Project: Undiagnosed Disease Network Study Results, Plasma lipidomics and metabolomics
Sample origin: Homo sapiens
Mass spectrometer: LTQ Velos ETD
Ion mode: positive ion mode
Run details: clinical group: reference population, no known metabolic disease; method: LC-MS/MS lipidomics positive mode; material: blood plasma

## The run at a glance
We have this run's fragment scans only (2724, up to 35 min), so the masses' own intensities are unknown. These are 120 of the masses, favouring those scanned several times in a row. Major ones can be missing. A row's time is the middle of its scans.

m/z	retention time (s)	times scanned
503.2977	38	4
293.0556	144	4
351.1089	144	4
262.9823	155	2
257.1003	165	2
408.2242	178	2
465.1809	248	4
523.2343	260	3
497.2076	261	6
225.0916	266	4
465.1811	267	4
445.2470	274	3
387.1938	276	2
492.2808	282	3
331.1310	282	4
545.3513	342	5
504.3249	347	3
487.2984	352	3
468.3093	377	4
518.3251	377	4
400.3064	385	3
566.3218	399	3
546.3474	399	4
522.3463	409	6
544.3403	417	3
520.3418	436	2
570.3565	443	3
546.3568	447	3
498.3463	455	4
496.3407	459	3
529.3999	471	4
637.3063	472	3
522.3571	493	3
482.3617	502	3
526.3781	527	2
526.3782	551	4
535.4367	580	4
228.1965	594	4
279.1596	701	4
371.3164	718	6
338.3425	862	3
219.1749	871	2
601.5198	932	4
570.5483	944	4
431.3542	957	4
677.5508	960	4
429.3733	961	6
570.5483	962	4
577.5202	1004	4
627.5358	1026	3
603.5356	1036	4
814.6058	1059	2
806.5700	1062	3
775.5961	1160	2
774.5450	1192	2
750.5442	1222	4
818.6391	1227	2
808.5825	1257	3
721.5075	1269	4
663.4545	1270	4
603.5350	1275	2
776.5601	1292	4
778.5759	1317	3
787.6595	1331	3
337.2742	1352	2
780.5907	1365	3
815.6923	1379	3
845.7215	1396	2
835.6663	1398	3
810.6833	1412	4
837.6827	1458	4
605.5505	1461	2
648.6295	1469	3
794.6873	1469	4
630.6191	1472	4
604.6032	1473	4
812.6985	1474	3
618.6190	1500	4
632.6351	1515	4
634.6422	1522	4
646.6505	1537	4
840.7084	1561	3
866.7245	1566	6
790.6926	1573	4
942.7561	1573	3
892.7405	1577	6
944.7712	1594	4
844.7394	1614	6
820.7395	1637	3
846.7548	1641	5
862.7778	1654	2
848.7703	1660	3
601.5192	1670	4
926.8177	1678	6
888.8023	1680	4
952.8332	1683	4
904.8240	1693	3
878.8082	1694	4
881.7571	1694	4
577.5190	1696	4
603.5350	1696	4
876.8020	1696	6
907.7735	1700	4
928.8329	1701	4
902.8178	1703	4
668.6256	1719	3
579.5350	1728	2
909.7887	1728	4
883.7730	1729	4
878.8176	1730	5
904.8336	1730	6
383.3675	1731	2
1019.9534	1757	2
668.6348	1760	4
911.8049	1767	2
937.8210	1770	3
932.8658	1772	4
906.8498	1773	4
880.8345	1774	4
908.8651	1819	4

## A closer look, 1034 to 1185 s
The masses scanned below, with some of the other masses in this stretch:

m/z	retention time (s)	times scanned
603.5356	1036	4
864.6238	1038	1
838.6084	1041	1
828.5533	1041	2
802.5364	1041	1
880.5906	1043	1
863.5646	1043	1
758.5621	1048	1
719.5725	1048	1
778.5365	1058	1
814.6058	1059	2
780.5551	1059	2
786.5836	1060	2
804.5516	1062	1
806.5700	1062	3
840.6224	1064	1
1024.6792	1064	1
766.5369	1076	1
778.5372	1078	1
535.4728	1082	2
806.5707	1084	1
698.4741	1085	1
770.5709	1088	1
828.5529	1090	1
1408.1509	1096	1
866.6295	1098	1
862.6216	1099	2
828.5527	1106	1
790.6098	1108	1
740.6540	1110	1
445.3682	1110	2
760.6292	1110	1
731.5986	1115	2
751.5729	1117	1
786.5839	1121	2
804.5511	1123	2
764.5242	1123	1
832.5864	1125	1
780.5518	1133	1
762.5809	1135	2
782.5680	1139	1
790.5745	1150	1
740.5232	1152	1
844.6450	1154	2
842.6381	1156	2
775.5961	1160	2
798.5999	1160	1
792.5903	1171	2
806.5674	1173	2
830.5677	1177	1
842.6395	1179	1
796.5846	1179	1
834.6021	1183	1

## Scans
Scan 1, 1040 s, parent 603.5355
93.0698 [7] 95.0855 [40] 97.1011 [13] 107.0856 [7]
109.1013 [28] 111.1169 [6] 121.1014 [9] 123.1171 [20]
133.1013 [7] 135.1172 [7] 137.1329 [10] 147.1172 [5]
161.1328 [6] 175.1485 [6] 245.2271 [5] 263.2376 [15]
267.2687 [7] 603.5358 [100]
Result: Ion C39H71O4+, likely [M+H-H2O]+ of C39H72O5; structure open. (p = 0.92). Class: Glycerolipids.
Annotated peaks:
93.0698: C7H9+
95.0855: C7H11+
97.1011: C7H13+
107.0856: C8H11+
109.1013: C8H13+
111.1169: C8H15+
121.1014: C9H13+
123.1171: C9H15+
133.1013: C10H13+
135.1172: C10H15+
137.1329: C10H17+
147.1172: C11H15+
161.1328: C12H17+
175.1485: C13H19+
245.2271: C18H29+
263.2376: C18H31O+
267.2687: C18H35O+
603.5358: precursor

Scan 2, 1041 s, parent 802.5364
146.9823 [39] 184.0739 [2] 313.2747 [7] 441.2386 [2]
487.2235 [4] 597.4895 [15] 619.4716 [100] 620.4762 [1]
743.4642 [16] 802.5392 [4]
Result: Ion C44H78NNaO8P+, likely [M+Na]+ of C44H78NO8P; structure open. (p = 0.99). Class: Glycerophospholipids.
Annotated peaks:
146.9823: C2H5NaO4P+
313.2747: C19H37O3+
487.2235: C25H37NaO6P+
597.4895: C39H65O4+
743.4642: C41H69NaO8P+ loss of C3H9N
802.5392: precursor

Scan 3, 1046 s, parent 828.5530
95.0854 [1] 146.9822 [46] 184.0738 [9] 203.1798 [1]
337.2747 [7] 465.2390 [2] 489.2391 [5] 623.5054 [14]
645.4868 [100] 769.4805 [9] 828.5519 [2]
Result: Ion C46H80NNaO8P+, likely [M+Na]+ of C46H80NO8P; structure open. (p = 0.99). Class: Glycerophospholipids.
Annotated peaks:
146.9822: C2H5NaO4P+
337.2747: C21H37O3+
623.5054: C41H67O4+
769.4805: C43H71NaO8P+ loss of C3H9N
828.5519: precursor

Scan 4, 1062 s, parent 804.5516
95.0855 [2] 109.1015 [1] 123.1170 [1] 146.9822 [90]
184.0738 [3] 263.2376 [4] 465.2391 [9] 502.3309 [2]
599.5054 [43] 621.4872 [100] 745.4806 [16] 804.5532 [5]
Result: Ion C44H80NNaO8P+, likely [M+Na]+ of C44H80NO8P; structure open. (p = 0.94).
Annotated peaks:
146.9822: C2H5NaO4P+
263.2376: C18H31O+
599.5054: C39H67O4+
745.4806: C41H71NaO8P+ loss of C3H9N
804.5532: precursor

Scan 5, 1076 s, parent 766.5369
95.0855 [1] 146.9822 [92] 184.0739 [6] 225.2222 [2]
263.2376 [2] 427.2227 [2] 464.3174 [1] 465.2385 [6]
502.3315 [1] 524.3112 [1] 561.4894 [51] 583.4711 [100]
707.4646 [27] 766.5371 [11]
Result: Ion C41H78NNaO8P+, likely [M+Na]+ of C41H78NO8P; structure open. (p = 0.99).
Annotated peaks:
146.9822: C2H5NaO4P+
465.2385: C23H39NaO6P+
561.4894: C36H65O4+
707.4646: C38H69NaO8P+ loss of C3H9N
766.5371: precursor

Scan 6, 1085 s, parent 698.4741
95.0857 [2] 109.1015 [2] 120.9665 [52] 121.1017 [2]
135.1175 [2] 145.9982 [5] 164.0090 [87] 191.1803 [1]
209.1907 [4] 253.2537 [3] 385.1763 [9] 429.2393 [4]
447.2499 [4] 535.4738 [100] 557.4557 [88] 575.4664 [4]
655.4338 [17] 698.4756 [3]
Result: Ion C36H70NNaO8P+, likely [M+Na]+ of C36H70NO8P; structure open. (p = 0.99).
Annotated peaks:
145.9982: C2H6NNaO3P+
164.0090: C2H8NNaO4P+
209.1907: C14H25O+
385.1763: C17H31NaO6P+
535.4738: C34H63O4+
557.4557: C34H62NaO4+
655.4338: C34H65NaO8P+ loss of C2H5N
698.4756: precursor

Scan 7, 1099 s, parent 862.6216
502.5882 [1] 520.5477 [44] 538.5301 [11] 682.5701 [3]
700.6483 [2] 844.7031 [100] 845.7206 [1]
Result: Best ion formula, uncertain: C46H88NO13+. A better scan would help confirm this. Much of the strong signal is not assigned to this ion.

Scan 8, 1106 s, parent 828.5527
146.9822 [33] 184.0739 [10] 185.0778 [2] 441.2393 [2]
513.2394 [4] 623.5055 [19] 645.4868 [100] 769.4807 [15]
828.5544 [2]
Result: Ion C46H80NNaO8P+, likely [M+Na]+ of C46H80NO8P; structure open. (p = 0.98). Class: Glycerophospholipids.
Annotated peaks:
146.9822: C2H5NaO4P+
623.5055: C41H67O4+
769.4807: C43H71NaO8P+ loss of C3H9N
828.5544: precursor

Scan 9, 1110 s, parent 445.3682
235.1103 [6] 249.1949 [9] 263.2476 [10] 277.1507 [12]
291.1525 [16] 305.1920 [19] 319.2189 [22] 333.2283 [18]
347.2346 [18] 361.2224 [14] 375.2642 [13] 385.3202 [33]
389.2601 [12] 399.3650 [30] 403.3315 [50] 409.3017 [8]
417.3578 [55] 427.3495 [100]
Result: Best ion formula, uncertain: C29H49O3+. Much of the strong signal is not assigned to this ion.

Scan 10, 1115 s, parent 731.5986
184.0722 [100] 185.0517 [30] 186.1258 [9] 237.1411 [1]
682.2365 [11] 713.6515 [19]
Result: Best ion formula, uncertain: C41H82N2O6P+. The selected precursor is its M+2 isotope peak.

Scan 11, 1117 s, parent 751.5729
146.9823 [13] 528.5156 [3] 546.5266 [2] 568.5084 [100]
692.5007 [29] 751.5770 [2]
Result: Lipid SM 36:2;O2 (C41H81N2O6P, [M+Na]+); chains and positions are not fixed. (p = 0.99).
Annotated peaks:
146.9823: C2H5NaO4P+
692.5007: C38H72NNaO6P+ loss of C3H9N
751.5770: precursor

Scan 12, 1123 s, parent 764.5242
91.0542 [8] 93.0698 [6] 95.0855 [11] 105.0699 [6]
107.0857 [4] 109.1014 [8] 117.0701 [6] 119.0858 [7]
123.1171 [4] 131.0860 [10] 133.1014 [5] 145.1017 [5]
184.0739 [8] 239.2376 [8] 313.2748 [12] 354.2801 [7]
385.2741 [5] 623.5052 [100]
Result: Ion formula C43H75NO8P+; adduct and structure open. (p = 1.00). Class: Glycerophospholipids.
Annotated peaks:
91.0542: C7H7+
93.0698: C7H9+
95.0855: C7H11+
105.0699: C8H9+
107.0857: C8H11+
109.1014: C8H13+
117.0701: C9H9+
119.0858: C9H11+
123.1171: C9H15+
131.0860: C10H11+
133.1014: C10H13+
145.1017: C11H13+
184.0739: C5H15NO4P+
239.2376: C16H31O+
313.2748: C19H37O3+
354.2801: C24H36NO+
385.2741: C25H37O3+
623.5052: C41H67O4+

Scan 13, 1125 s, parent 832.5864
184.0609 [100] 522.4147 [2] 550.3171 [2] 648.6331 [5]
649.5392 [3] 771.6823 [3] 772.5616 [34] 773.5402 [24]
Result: Ion C48H83NO8P+, likely [M+H]+ of C48H82NO8P; structure open. (p = 0.83). Class: Glycerophospholipids. A better scan would help confirm this.
Annotated peaks:
184.0609: C8H10NO4+
773.5402: C45H76NO7P+•

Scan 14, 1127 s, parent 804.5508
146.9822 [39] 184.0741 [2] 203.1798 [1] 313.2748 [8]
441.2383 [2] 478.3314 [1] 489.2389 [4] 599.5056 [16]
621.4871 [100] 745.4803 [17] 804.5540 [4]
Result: Ion C44H80NNaO8P+, likely [M+Na]+ of C44H80NO8P; structure open. (p = 0.95). Class: Glycerophospholipids.
Annotated peaks:
146.9822: C2H5NaO4P+
313.2748: C19H37O3+
489.2389: C25H39NaO6P+
599.5056: C39H67O4+
745.4803: C41H71NaO8P+ loss of C3H9N
804.5540: precursor

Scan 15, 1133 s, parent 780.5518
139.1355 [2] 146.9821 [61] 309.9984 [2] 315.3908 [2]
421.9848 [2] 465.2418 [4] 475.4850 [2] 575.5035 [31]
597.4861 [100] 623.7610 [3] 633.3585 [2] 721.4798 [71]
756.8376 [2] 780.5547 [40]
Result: Ion C42H80NNaO8P+, likely [M+Na]+ of C42H80NO8P; structure open. (p = 0.82).
Annotated peaks:
146.9821: C2H5NaO4P+
721.4798: C39H71NaO8P+ loss of C3H9N
780.5547: precursor

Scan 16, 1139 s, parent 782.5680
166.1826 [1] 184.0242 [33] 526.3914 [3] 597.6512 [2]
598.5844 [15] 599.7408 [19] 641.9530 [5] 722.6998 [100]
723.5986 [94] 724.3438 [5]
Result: Best ion formula, uncertain: C44H81NO8P+. A better scan would help confirm this.

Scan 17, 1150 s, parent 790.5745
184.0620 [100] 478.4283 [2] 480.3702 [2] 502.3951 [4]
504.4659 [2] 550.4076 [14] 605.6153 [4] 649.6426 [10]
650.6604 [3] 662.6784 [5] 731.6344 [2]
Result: Best ion formula, uncertain: C46H81NO7P+. A better scan would help confirm this.

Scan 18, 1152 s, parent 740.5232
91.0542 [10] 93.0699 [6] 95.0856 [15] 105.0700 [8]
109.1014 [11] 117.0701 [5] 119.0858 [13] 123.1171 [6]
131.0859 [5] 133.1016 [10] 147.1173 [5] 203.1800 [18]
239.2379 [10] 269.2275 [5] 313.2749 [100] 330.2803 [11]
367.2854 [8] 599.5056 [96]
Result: phosphatidylethanolamine; PE 36:4; C41H74NO8P; [M+H]+.
Annotated peaks:
91.0542: C7H7+
93.0699: C7H9+
95.0856: C7H11+
105.0700: C8H9+
109.1014: C8H13+
117.0701: C9H9+
119.0858: C9H11+
123.1171: C9H15+
131.0859: C10H11+
133.1016: C10H13+
147.1173: C11H15+
203.1800: C15H23+
239.2379: C16H31O+
269.2275: C20H29+
313.2749: C19H37O3+
330.2803: C22H36NO+
367.2854: C22H39O4+
599.5056: C39H67O4+

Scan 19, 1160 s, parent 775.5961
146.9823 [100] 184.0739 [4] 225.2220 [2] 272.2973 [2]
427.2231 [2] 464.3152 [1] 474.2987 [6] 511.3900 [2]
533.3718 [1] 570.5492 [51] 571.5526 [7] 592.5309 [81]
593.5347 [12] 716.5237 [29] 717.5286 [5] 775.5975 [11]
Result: Best ion formula, uncertain: C42H84N2O8P+. (p = 0.80). Class: Glycerophospholipids. A better scan would help confirm this.
Annotated peaks:
474.2987: C24H45NO6P+
592.5309: C37H70NO4+
716.5237: C39H75NO8P+ loss of C3H9N
775.5975: precursor

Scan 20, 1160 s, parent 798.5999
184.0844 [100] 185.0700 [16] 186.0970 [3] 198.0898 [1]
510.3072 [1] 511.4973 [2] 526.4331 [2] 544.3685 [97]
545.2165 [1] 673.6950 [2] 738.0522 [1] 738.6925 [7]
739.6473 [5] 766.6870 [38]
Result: Best ion formula, uncertain: C45H85NO8P+. A better scan would help confirm this. Much of the strong signal is not assigned to this ion.

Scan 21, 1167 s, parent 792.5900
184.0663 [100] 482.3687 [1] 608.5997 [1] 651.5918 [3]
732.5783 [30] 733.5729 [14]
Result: Best ion formula, uncertain: C46H83NO7P+. A better scan would help confirm this.

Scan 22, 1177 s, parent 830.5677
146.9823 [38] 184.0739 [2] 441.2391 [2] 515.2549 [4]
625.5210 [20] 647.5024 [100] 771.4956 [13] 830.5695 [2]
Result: Ion C46H82NNaO8P+, likely [M+Na]+ of C46H82NO8P; structure open. (p = 0.78). Class: Glycerophospholipids.
Annotated peaks:
146.9823: C2H5NaO4P+
625.5210: C41H69O4+
771.4956: C43H73NaO8P+ loss of C3H9N
830.5695: precursor

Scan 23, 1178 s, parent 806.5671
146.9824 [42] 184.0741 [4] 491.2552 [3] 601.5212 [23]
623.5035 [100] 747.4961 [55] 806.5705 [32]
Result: Probably PC 36:3, C44H82NO8P, as [M+Na]+. (p = 0.84).
Annotated peaks:
146.9824: C2H5NaO4P+
601.5212: C39H69O4+
747.4961: C41H73NaO8P+ loss of C3H9N
806.5705: precursor

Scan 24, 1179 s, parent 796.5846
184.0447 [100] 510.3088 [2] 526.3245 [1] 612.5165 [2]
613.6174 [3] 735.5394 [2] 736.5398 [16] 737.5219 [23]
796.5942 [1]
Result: Best ion formula, uncertain: C45H83NO8P+. A better scan would help confirm this.

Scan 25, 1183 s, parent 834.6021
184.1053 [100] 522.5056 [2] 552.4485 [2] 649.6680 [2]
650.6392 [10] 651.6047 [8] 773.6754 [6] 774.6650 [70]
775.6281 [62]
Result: Best ion formula, uncertain: C48H85NO8P+. Much of the strong signal is not assigned to this ion.

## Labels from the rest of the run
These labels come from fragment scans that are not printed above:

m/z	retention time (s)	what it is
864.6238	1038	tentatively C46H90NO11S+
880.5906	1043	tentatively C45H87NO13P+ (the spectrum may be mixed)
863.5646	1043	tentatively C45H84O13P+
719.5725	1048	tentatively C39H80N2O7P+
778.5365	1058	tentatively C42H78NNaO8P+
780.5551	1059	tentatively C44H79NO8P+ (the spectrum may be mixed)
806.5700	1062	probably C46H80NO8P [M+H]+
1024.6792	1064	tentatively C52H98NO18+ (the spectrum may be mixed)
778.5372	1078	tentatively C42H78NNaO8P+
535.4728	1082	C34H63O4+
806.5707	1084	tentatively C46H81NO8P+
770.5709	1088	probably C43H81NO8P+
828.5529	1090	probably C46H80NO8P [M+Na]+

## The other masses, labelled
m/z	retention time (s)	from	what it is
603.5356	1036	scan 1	probably C39H72O5 [M+H-H2O]+
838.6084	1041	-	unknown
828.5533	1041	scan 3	probably C46H80NO8P [M+Na]+
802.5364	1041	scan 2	probably C44H78NO8P [M+Na]+
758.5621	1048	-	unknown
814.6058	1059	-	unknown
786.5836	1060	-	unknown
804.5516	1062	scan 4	probably C44H80NO8P [M+Na]+
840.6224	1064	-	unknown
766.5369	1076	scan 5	probably C41H78NO8P [M+Na]+
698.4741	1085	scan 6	probably C36H70NO8P [M+Na]+
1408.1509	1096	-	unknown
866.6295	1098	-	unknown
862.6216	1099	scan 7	tentatively C46H88NO13+ (the spectrum may be mixed)
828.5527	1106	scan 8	probably C46H80NO8P [M+Na]+
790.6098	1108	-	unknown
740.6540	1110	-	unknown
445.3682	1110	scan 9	tentatively C29H49O3+ (the spectrum may be mixed)
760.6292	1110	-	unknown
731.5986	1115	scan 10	perhaps an isotope peak of C41H82N2O6P+
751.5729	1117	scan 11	SM 36:2;O2, C41H81N2O6P [M+Na]+
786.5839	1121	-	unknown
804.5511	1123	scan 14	probably C44H80NO8P [M+Na]+
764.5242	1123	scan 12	C43H75NO8P+
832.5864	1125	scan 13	probably C48H82NO8P [M+H]+
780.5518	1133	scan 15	probably C42H80NO8P [M+Na]+
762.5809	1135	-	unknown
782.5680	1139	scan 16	tentatively C44H81NO8P+
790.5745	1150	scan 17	tentatively C46H81NO7P+
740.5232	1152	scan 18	PE 36:4, C41H74NO8P [M+H]+
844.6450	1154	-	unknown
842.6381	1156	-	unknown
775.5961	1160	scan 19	tentatively C42H84N2O8P+
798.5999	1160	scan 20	tentatively C45H85NO8P+ (the spectrum may be mixed)
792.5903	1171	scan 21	tentatively C46H83NO7P+
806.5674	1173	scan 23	likely PC 36:3, C44H82NO8P [M+Na]+
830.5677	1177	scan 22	probably C46H82NO8P [M+Na]+
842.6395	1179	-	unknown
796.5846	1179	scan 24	tentatively C45H83NO8P+
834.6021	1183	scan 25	tentatively C48H85NO8P+ (the spectrum may be mixed)